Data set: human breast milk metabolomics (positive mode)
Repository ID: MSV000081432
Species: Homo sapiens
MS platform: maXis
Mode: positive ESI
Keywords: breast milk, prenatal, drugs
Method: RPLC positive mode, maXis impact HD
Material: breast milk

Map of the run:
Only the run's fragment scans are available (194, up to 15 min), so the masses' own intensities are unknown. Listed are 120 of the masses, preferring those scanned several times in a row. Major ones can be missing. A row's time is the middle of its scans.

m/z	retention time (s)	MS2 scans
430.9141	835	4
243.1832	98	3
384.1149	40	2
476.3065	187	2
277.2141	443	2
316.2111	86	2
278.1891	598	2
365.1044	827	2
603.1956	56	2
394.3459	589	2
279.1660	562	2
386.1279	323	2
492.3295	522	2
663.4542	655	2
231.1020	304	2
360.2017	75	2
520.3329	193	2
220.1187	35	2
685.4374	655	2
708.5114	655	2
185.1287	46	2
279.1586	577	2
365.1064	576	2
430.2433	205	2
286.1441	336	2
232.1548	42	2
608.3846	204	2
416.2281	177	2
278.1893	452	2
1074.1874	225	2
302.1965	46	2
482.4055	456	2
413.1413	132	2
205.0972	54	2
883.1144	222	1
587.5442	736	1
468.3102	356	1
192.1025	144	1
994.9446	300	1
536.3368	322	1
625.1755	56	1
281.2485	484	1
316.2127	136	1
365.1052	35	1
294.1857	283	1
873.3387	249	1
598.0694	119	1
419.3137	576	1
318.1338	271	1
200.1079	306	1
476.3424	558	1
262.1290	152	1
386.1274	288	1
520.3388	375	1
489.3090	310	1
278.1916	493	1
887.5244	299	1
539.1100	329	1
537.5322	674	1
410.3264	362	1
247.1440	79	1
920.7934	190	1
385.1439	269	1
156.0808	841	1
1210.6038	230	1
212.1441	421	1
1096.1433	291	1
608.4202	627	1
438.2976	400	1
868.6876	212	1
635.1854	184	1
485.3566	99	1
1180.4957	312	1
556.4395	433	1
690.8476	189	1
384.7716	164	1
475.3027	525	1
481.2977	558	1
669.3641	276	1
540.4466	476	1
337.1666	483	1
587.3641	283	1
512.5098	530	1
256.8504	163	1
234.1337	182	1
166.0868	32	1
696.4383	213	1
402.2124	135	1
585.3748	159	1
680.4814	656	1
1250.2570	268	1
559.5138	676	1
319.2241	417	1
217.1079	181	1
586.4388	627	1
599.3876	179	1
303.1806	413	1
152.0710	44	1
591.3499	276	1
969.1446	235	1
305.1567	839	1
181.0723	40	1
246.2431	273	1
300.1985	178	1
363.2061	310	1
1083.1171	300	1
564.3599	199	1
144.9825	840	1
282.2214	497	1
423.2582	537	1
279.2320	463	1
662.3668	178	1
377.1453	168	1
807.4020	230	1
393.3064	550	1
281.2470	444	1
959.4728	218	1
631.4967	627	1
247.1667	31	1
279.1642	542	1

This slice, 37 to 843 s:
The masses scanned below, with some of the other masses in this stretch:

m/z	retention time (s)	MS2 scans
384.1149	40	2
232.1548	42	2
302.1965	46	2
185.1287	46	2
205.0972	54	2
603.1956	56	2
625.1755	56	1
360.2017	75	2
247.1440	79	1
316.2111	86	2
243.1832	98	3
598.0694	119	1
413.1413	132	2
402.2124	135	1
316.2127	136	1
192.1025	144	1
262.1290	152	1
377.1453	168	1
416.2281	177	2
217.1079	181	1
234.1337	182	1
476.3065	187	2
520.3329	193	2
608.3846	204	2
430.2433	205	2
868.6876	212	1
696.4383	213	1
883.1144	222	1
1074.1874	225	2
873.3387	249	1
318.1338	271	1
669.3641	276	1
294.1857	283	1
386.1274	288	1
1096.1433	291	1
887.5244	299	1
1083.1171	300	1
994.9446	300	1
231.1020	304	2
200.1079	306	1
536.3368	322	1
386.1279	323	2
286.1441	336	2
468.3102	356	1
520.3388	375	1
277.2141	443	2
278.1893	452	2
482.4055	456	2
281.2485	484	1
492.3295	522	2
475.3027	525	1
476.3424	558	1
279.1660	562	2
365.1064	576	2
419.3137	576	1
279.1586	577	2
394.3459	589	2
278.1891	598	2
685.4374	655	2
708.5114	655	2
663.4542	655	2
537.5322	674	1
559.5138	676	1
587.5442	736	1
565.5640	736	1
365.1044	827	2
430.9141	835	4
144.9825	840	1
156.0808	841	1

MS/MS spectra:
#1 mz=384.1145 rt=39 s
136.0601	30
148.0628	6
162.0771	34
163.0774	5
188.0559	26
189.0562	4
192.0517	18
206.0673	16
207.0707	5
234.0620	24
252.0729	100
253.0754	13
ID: [M+H]+, C14H17N5O8, O=C(O)CC(Nc1ncnc2c1ncn2C1OC(CO)C(O)C1O)C(=O)O, S-N6-succinyladenosine [level 2]. Belongs to Purine nucleosides.
Annotated peaks: 136.0601 C4H10NO4+; 148.0628 C6H6N5+; 252.0729 C9H10N5O4+ (*n1cnc2c(NC(CC(=O)O)C(=O)O)ncnc21)

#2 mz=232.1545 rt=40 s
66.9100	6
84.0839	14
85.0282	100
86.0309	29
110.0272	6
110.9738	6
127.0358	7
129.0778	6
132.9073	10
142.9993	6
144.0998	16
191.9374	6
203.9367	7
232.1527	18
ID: Ion formula C11H22NO4+; adduct and structure open.
Annotated peaks: 85.0282 C4H5O2+ loss of C7H17NO2; 232.1527 C11H22NO4+ precursor

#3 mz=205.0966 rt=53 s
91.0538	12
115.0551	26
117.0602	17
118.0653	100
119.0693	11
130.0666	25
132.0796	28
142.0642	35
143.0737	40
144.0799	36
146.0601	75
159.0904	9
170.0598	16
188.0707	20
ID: [M+H]+ of Tryptophan (C11H12N2O2); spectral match. C(N)(Cc1c[nH]c2ccccc12)C(=O)O Regioisomers cannot be ruled out by MS2.
Annotated peaks: 91.0538 C7H7+ loss of C4H6N2O2; 115.0551 C9H7+ loss of C2H6N2O2; 118.0653 C8H8N+ (*c1c[nH]c2ccccc12); 130.0666 C9H8N+ indolylmethyl (quinolinium); 132.0796 C9H10N+ (*Cc1c[nH]c2ccccc12); 142.0642 C10H8N+ loss of CH5NO2; 144.0799 C10H10N+ loss of CH3NO2; 146.0601 C9H8NO+ loss of C2H5NO; 159.0904 C10H11N2+ tryptophan immonium; 170.0598 C11H8NO+ loss of H2O + NH3; 188.0707 C11H10NO2+ loss of NH3

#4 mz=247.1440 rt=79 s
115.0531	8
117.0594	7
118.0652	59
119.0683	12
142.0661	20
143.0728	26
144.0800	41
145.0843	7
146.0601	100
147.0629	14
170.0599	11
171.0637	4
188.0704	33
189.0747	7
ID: Ion formula C14H19N2O2+; adduct and structure open. Class: Carboxylic acids and derivatives.
Annotated peaks: 115.0531 C9H7+ loss of C5H12N2O2; 118.0652 C8H8N+ loss of C6H11NO2; 142.0661 C10H8N+ loss of C4H11NO2; 144.0800 C10H10N+ loss of C4H9NO2; 146.0601 C9H8NO+ loss of C5H11NO; 170.0599 C11H8NO+; 188.0704 C11H10NO2+ loss of C3H9N

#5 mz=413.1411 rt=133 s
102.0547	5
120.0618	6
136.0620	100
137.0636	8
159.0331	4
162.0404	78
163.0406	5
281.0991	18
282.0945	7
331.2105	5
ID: Tentative: N6-Threonylcarbamoyladenosine (C15H20N6O8, [M+H]+), CC(O)C(NC(=O)Nc1ncnc2c1ncn2C1OC(CO)C(O)C1O)C(=O)O, or a close isomer.
Annotated peaks: 102.0547 C4H8NO2+; 163.0406 C9H7O3+

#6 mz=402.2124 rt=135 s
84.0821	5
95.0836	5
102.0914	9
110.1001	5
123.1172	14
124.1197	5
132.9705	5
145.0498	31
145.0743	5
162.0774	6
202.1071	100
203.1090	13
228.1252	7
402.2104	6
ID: C19H32NO8+; most likely C19H31NO8 as [M+H]+. No structure assigned. Class: Carboxylic acids and derivatives.
Candidates for C19H31NO8 [M+H]+, with the chance of each: 0.22 CC1(C)CC(OC(=O)CCC(=O)O)CC(C)(C)N1CCOC(=O)CCC(=O)O (in silico); 0.78 other
Annotated peaks: 84.0821 C5H10N+; 102.0914 C5H12NO+; 123.1172 C9H15+; 145.0498 C6H9O4+; 162.0774 C6H12NO4+; 202.1071 C9H16NO4+; 228.1252 C11H18NO4+ loss of C8H14O4; 402.2104 C19H32NO8+ precursor

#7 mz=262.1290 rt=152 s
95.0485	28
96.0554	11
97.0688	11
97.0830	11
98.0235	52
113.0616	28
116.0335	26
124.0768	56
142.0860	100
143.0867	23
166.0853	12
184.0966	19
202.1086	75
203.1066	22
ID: C11H20NO6+; most likely C11H19NO6 as [M+H]+. No structure assigned.
Candidates for C11H19NO6 [M+H]+, with the chance of each: 0.15 CC(=O)OC(=O)CCNC(=O)C(O)C(C)(C)CO; 0.07 CC(C)(CO)C(O)C(=O)NCCC(=O)OCC=O; 0.78 other
Annotated peaks: 95.0485 C6H7O+ loss of C5H13NO5; 98.0235 C4H4NO2+ loss of C7H16O4; 113.0616 C6H9O2+ loss of C5H11NO4; 116.0335 C4H6NO3+ loss of C7H14O3; 124.0768 C7H10NO+ loss of C4H10O5; 142.0860 C7H12NO2+ loss of C4H8O4; 166.0853 C9H12NO2+; 184.0966 C9H14NO3+ loss of C2H6O3; 202.1086 C9H16NO4+ loss of C2H4O2

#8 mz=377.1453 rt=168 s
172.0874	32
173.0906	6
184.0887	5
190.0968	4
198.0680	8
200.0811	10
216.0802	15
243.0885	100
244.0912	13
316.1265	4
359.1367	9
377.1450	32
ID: Riboflavin, Cc1cc2nc3c(=O)[nH]c(=O)nc-3n(CC(O)C(O)C(O)CO)c2cc1C; C17H20N4O6, [M+H]+. No standard was run. Class: Pteridines and derivatives.
Candidates for C17H20N4O6 [M+H]+, with the chance of each: 0.90 Riboflavin, Cc1cc2nc3c(=O)[nH]c(=O)nc-3n(CC(O)C(O)C(O)CO)c2cc1C; 0.10 other
Annotated peaks: 172.0874 C10H10N3+; 190.0968 C10H12N3O+ loss of C7H9NO5; 200.0811 C11H10N3O+ loss of C6H11NO5; 216.0802 C16H10N+; 359.1367 C17H19N4O5+ loss of H2O; 377.1450 C17H21N4O6+ precursor

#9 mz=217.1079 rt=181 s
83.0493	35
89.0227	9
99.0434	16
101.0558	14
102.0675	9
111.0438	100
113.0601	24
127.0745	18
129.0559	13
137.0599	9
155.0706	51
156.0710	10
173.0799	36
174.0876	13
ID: Tentatively Lactone G (AA-DEG), O=C1CCCCC(=O)OCCOCCO1 or a related isomer (C10H16O5, [M+H]+).
Candidates, with the chance of each: 0.30 Lactone G (AA-DEG), O=C1CCCCC(=O)OCCOCCO1 as [M+H]+; 0.21 bis(2-hydroxyethyl) hexanedioate, O=C(CCCCC(=O)OCCO)OCCO as [M+H-H2O]+; 0.49 other
Annotated peaks: 83.0493 C5H7O+ loss of C5H10O4; 89.0227 C3H5O3+ loss of C7H12O2; 99.0434 C5H7O2+ loss of C5H10O3; 111.0438 C6H7O2+ loss of C4H10O3; 113.0601 C6H9O2+ loss of C4H8O3; 127.0745 C7H11O2+ loss of C3H6O3; 129.0559 C6H9O3+ loss of C4H8O2; 137.0599 C8H9O2+; 155.0706 C8H11O3+ loss of C2H6O2; 173.0799 C8H13O4+ loss of C2H4O

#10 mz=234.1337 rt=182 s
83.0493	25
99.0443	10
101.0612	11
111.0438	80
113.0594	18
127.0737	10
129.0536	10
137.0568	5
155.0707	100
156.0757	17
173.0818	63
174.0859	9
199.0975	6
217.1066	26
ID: Elutes with scan 9, and together they fit one molecule, C10H16O5, as [M+H]+ there and [M+NH4]+ here. The ion is then C10H20NO5+.
Annotated peaks: 83.0493 C5H7O+ loss of C5H13NO4; 99.0443 C5H7O2+ loss of C5H13NO3; 101.0612 C5H9O2+ loss of C5H11NO3; 111.0438 C6H7O2+; 113.0594 C6H9O2+ loss of C4H11NO3; 129.0536 C6H9O3+ loss of C4H11NO2; 155.0707 C8H11O3+; 173.0818 C8H13O4+ loss of C2H7NO; 199.0975 C10H15O4+ loss of H2O + NH3; 217.1066 C10H17O5+ loss of NH3

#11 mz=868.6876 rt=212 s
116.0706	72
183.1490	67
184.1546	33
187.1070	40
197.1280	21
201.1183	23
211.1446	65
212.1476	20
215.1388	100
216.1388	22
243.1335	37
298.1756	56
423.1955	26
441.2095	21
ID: Small ions: 116.0706 C5H10NO2+.

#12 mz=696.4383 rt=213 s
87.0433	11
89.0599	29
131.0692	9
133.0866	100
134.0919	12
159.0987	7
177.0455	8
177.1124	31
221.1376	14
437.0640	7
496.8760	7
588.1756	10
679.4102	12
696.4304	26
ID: Likely HO-PEG15-OH, OCCOCCOCCOCCOCCOCCOCCOCCOCCOCCOCCOCCOCCOCCOCCO (C30H62O16, [M+NH4]+).
Candidates for C30H62O16 [M+NH4]+, with the chance of each: 0.89 HO-PEG15-OH, OCCOCCOCCOCCOCCOCCOCCOCCOCCOCCOCCOCCOCCOCCOCCO; 0.11 other
Annotated peaks: 87.0433 C4H7O2+; 89.0599 C4H9O2+ (*CCOCCO); 131.0692 C6H11O3+; 133.0866 C6H13O3+ (*CCOCCOCCO); 177.1124 C8H17O4+ (*CCOCCOCCOCCO); 221.1376 C10H21O5+ (*CCOCCOCCOCCOCCO); 679.4102 C30H63O16+ loss of NH3

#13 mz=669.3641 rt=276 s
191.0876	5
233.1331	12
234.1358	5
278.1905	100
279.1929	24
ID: Ion formula C42H50N2NaO4+; adduct and structure open.
Candidates for C21H25NO2 [2M+Na]+, with the chance of each: 0.15 CN(C)CCCC1(OC=O)c2ccccc2CCc2ccccc21 (in silico); 0.85 other
Annotated peaks: 191.0876 C15H11+; 233.1331 C18H17+

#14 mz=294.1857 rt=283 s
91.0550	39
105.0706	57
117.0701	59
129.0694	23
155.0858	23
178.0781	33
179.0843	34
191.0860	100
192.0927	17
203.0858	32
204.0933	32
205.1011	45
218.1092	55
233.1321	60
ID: Ion formula C20H24NO+; adduct and structure open. Class: Dibenzocycloheptenes.
Annotated peaks: 91.0550 C7H7+; 105.0706 C8H9+ loss of C12H15NO; 117.0701 C9H9+ loss of C11H15NO; 129.0694 C10H9+ loss of C10H15NO; 155.0858 C12H11+ loss of C8H13NO; 179.0843 C14H11+ loss of C6H13NO; 191.0860 C15H11+ loss of C5H13NO; 205.1011 C16H13+ loss of C4H11NO; 233.1321 C18H17+ loss of C2H7NO

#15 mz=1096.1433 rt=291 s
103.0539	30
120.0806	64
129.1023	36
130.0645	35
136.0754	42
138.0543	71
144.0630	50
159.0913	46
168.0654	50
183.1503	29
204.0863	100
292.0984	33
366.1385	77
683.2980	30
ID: No confident match or formula.

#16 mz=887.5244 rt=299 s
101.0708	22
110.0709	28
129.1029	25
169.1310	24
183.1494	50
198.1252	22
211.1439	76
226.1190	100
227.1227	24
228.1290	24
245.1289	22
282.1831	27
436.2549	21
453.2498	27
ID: Small ions: 101.0708 C4H9N2O+.

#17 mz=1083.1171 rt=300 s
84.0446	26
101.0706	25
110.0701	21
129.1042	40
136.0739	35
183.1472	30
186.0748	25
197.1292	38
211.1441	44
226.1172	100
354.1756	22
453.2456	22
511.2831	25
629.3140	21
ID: Small ions: 101.0706 C4H9N2O+.

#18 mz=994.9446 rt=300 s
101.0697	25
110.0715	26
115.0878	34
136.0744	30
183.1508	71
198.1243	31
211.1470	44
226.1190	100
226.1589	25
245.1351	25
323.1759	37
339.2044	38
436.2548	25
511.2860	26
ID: Small ions: 115.0878 C5H11N2O+, 101.0697 C4H9N2O+.

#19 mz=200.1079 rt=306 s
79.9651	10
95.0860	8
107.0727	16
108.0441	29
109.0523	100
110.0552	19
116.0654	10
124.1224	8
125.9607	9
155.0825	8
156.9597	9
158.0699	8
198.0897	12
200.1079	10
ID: C13H14NO+; most likely C13H13NO as [M+H]+. No structure assigned.
Candidates for C13H13NO [M+H]+, with the chance of each: 0.24 p-(p-Toluidino)phenol, Cc1ccc(Nc2ccc(O)cc2)cc1; 0.76 other
Annotated peaks: 95.0860 C7H11+ loss of C6H3NO; 108.0441 C6H6NO+ loss of C7H8; 200.1079 C13H14NO+ precursor

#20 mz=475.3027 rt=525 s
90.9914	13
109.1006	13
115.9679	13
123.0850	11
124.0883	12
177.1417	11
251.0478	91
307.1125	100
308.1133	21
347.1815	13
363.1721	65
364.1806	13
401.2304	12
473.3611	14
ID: Ion formula probably C28H44O4P+. Another ion of the same compound would help confirm this.
Annotated peaks: 109.1006 C8H13+; 307.1125 C16H20O4P+ loss of C12H24; 363.1721 C20H28O4P+ loss of C8H16

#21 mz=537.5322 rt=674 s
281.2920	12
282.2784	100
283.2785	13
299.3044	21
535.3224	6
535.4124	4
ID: Tentatively N-[2-(hexadecanoylamino)ethyl]hexadecanamide, CCCCCCCCCCCCCCCC(=O)NCCNC(=O)CCCCCCCCCCCCCCC or a related isomer (C34H68N2O2, [M+H]+). This scan alone may not settle the call.
Annotated peaks: 282.2784 C18H36NO+; 299.3044 C18H39N2O+

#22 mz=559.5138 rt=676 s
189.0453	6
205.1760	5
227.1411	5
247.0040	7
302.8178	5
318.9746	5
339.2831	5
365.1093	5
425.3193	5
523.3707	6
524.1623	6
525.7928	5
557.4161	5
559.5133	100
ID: Appears at about the same time as scan 21, and the two masses fit one molecule, C34H68N2O2, as [M+H]+ there and [M+Na]+ here. The ion is then C34H68N2NaO2+.

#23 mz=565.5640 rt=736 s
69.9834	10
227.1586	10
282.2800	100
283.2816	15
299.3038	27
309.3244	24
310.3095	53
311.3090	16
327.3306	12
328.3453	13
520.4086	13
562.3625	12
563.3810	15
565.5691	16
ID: Tentatively N-[2-(hexadecanoylamino)ethyl]octadecanamide, CCCCCCCCCCCCCCCCCC(=O)NCCNC(=O)CCCCCCCCCCCCCCC or a related isomer (C36H72N2O2, [M+H]+). This scan alone may not settle the call.
Annotated peaks: 282.2800 C18H36NO+; 299.3038 C18H39N2O+; 309.3244 C20H41N2+; 310.3095 C20H40NO+; 311.3090 C19H39N2O+; 565.5691 C36H73N2O2+ precursor

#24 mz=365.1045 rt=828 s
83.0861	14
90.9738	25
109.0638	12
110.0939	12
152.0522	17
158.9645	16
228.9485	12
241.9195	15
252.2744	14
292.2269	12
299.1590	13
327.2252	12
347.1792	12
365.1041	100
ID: Ion formula probably C12H22NaO11+. This scan alone may not settle the call. Some main peaks are unassigned, so the spectrum may be mixed.

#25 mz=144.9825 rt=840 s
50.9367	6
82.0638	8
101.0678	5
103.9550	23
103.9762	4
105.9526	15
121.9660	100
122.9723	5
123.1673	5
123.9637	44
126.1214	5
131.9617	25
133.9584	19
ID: Likely inorganic or metal-containing ion.

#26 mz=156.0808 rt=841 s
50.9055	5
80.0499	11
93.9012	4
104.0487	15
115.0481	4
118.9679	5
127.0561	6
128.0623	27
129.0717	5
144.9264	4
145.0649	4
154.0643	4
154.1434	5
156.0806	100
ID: C11H10N+; most likely C11H9N as [M+H]+. No structure assigned.
Candidates for C11H9N [M+H]+, with the chance of each: 0.32 4-phenylpyridine, c1ccc(-c2ccncc2)cc1; 0.03 7-methyl-1H-indene-4-carbonitrile, Cc1ccc(C#N)c2c1CC=C2 (in silico); 0.65 other
Annotated peaks: 80.0499 C5H6N+ loss of C6H4; 104.0487 C7H6N+ loss of C4H4; 127.0561 C10H7+ loss of CH3N; 129.0717 C10H9+ loss of HCN; 156.0806 C11H10N+ precursor

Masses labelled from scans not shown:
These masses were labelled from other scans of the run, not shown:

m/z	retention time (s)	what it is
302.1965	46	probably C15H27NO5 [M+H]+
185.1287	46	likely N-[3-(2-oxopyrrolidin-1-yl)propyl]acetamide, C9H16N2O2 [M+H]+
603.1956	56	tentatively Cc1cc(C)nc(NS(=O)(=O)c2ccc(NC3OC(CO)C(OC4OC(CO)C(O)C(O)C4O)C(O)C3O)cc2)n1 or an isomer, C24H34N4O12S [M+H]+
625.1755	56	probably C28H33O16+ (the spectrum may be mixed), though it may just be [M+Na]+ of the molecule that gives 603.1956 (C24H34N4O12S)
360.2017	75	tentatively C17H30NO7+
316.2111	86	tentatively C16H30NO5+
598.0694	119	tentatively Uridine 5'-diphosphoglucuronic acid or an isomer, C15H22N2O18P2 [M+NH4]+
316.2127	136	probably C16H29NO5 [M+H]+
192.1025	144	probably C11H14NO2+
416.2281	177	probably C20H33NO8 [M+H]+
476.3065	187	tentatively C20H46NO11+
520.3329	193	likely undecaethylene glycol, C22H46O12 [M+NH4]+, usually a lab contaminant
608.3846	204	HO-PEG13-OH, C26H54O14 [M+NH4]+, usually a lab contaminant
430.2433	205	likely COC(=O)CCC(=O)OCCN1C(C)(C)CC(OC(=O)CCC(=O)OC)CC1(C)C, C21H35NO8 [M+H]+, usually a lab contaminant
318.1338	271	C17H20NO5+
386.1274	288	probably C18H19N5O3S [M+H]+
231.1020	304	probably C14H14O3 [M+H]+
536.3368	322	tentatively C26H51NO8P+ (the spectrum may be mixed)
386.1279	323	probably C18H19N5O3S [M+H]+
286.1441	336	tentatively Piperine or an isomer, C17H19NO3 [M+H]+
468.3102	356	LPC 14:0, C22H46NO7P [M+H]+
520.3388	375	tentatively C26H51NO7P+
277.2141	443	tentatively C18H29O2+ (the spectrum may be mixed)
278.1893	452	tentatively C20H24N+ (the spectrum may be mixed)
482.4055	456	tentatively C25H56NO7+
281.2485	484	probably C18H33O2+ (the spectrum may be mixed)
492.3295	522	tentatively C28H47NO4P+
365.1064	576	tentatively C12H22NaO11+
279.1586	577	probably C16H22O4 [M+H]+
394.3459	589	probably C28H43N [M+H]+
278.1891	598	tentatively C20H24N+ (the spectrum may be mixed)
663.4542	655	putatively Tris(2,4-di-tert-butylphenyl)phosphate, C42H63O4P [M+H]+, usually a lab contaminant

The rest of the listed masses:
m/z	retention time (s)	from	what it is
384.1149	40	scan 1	putatively S-N6-succinyladenosine, C14H17N5O8 [M+H]+
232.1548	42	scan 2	C11H22NO4+
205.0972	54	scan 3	putatively Tryptophan, C11H12N2O2 [M+H]+
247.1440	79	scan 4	C14H19N2O2+
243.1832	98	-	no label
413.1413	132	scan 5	tentatively N6-Threonylcarbamoyladenosine or an isomer, C15H20N6O8 [M+H]+
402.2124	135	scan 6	probably C19H31NO8 [M+H]+
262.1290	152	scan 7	probably C11H19NO6 [M+H]+
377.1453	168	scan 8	Riboflavin, C17H20N4O6 [M+H]+
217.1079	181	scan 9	tentatively Lactone G (AA-DEG) or an isomer, C10H16O5 [M+H]+, usually a lab contaminant
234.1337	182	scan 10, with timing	probably [M+NH4]+ of the molecule that gives 217.1079 (tentatively Lactone G (AA-DEG) or an isomer), usually a lab contaminant
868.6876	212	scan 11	no label
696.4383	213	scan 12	likely HO-PEG15-OH, C30H62O16 [M+NH4]+, usually a lab contaminant
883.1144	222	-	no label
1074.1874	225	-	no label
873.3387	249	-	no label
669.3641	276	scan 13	C42H50N2NaO4+
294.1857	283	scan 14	C20H24NO+
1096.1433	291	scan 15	no label
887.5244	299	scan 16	no label
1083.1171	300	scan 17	no label
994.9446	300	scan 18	no label
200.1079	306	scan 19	probably C13H13NO [M+H]+
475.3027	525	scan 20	tentatively C28H44O4P+
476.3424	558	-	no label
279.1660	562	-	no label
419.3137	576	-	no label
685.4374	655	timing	probably [M+Na]+ of the molecule that gives 663.4542 (putatively Tris(2,4-di-tert-butylphenyl)phosphate), usually a lab contaminant
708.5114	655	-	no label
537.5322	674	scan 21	tentatively N-[2-(hexadecanoylamino)ethyl]hexadecanamide or an isomer, C34H68N2O2 [M+H]+, usually a lab contaminant
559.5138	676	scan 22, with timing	probably [M+Na]+ of the molecule that gives 537.5322 (tentatively N-[2-(hexadecanoylamino)ethyl]hexadecanamide or an isomer), usually a lab contaminant
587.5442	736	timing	probably [M+Na]+ of the molecule that gives 565.5640 (tentatively N-[2-(hexadecanoylamino)ethyl]octadecanamide or an isomer), usually a lab contaminant
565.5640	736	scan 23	tentatively N-[2-(hexadecanoylamino)ethyl]octadecanamide or an isomer, C36H72N2O2 [M+H]+, usually a lab contaminant
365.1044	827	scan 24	tentatively C12H22NaO11+ (the spectrum may be mixed)
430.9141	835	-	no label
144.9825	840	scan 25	probably an inorganic or metal-containing ion
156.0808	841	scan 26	probably C11H9N [M+H]+

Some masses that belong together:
- At 181 s, 2 masses probably come from one molecule, tentatively Lactone G (AA-DEG) or an isomer (C10H16O5), usually a lab contaminant: 217.1079 [M+H]+ and 234.1337 [M+NH4]+.
- At 655 s, 2 masses probably come from one molecule, putatively Tris(2,4-di-tert-butylphenyl)phosphate (C42H63O4P), usually a lab contaminant: 663.4542 [M+H]+ and 685.4374 [M+Na]+.
- At 674 s, 2 masses probably come from one molecule, tentatively N-[2-(hexadecanoylamino)ethyl]hexadecanamide or an isomer (C34H68N2O2), usually a lab contaminant: 537.5322 [M+H]+ and 559.5138 [M+Na]+.
- At 736 s, 2 masses probably come from one molecule, tentatively N-[2-(hexadecanoylamino)ethyl]octadecanamide or an isomer (C36H72N2O2), usually a lab contaminant: 565.5640 [M+H]+ and 587.5442 [M+Na]+.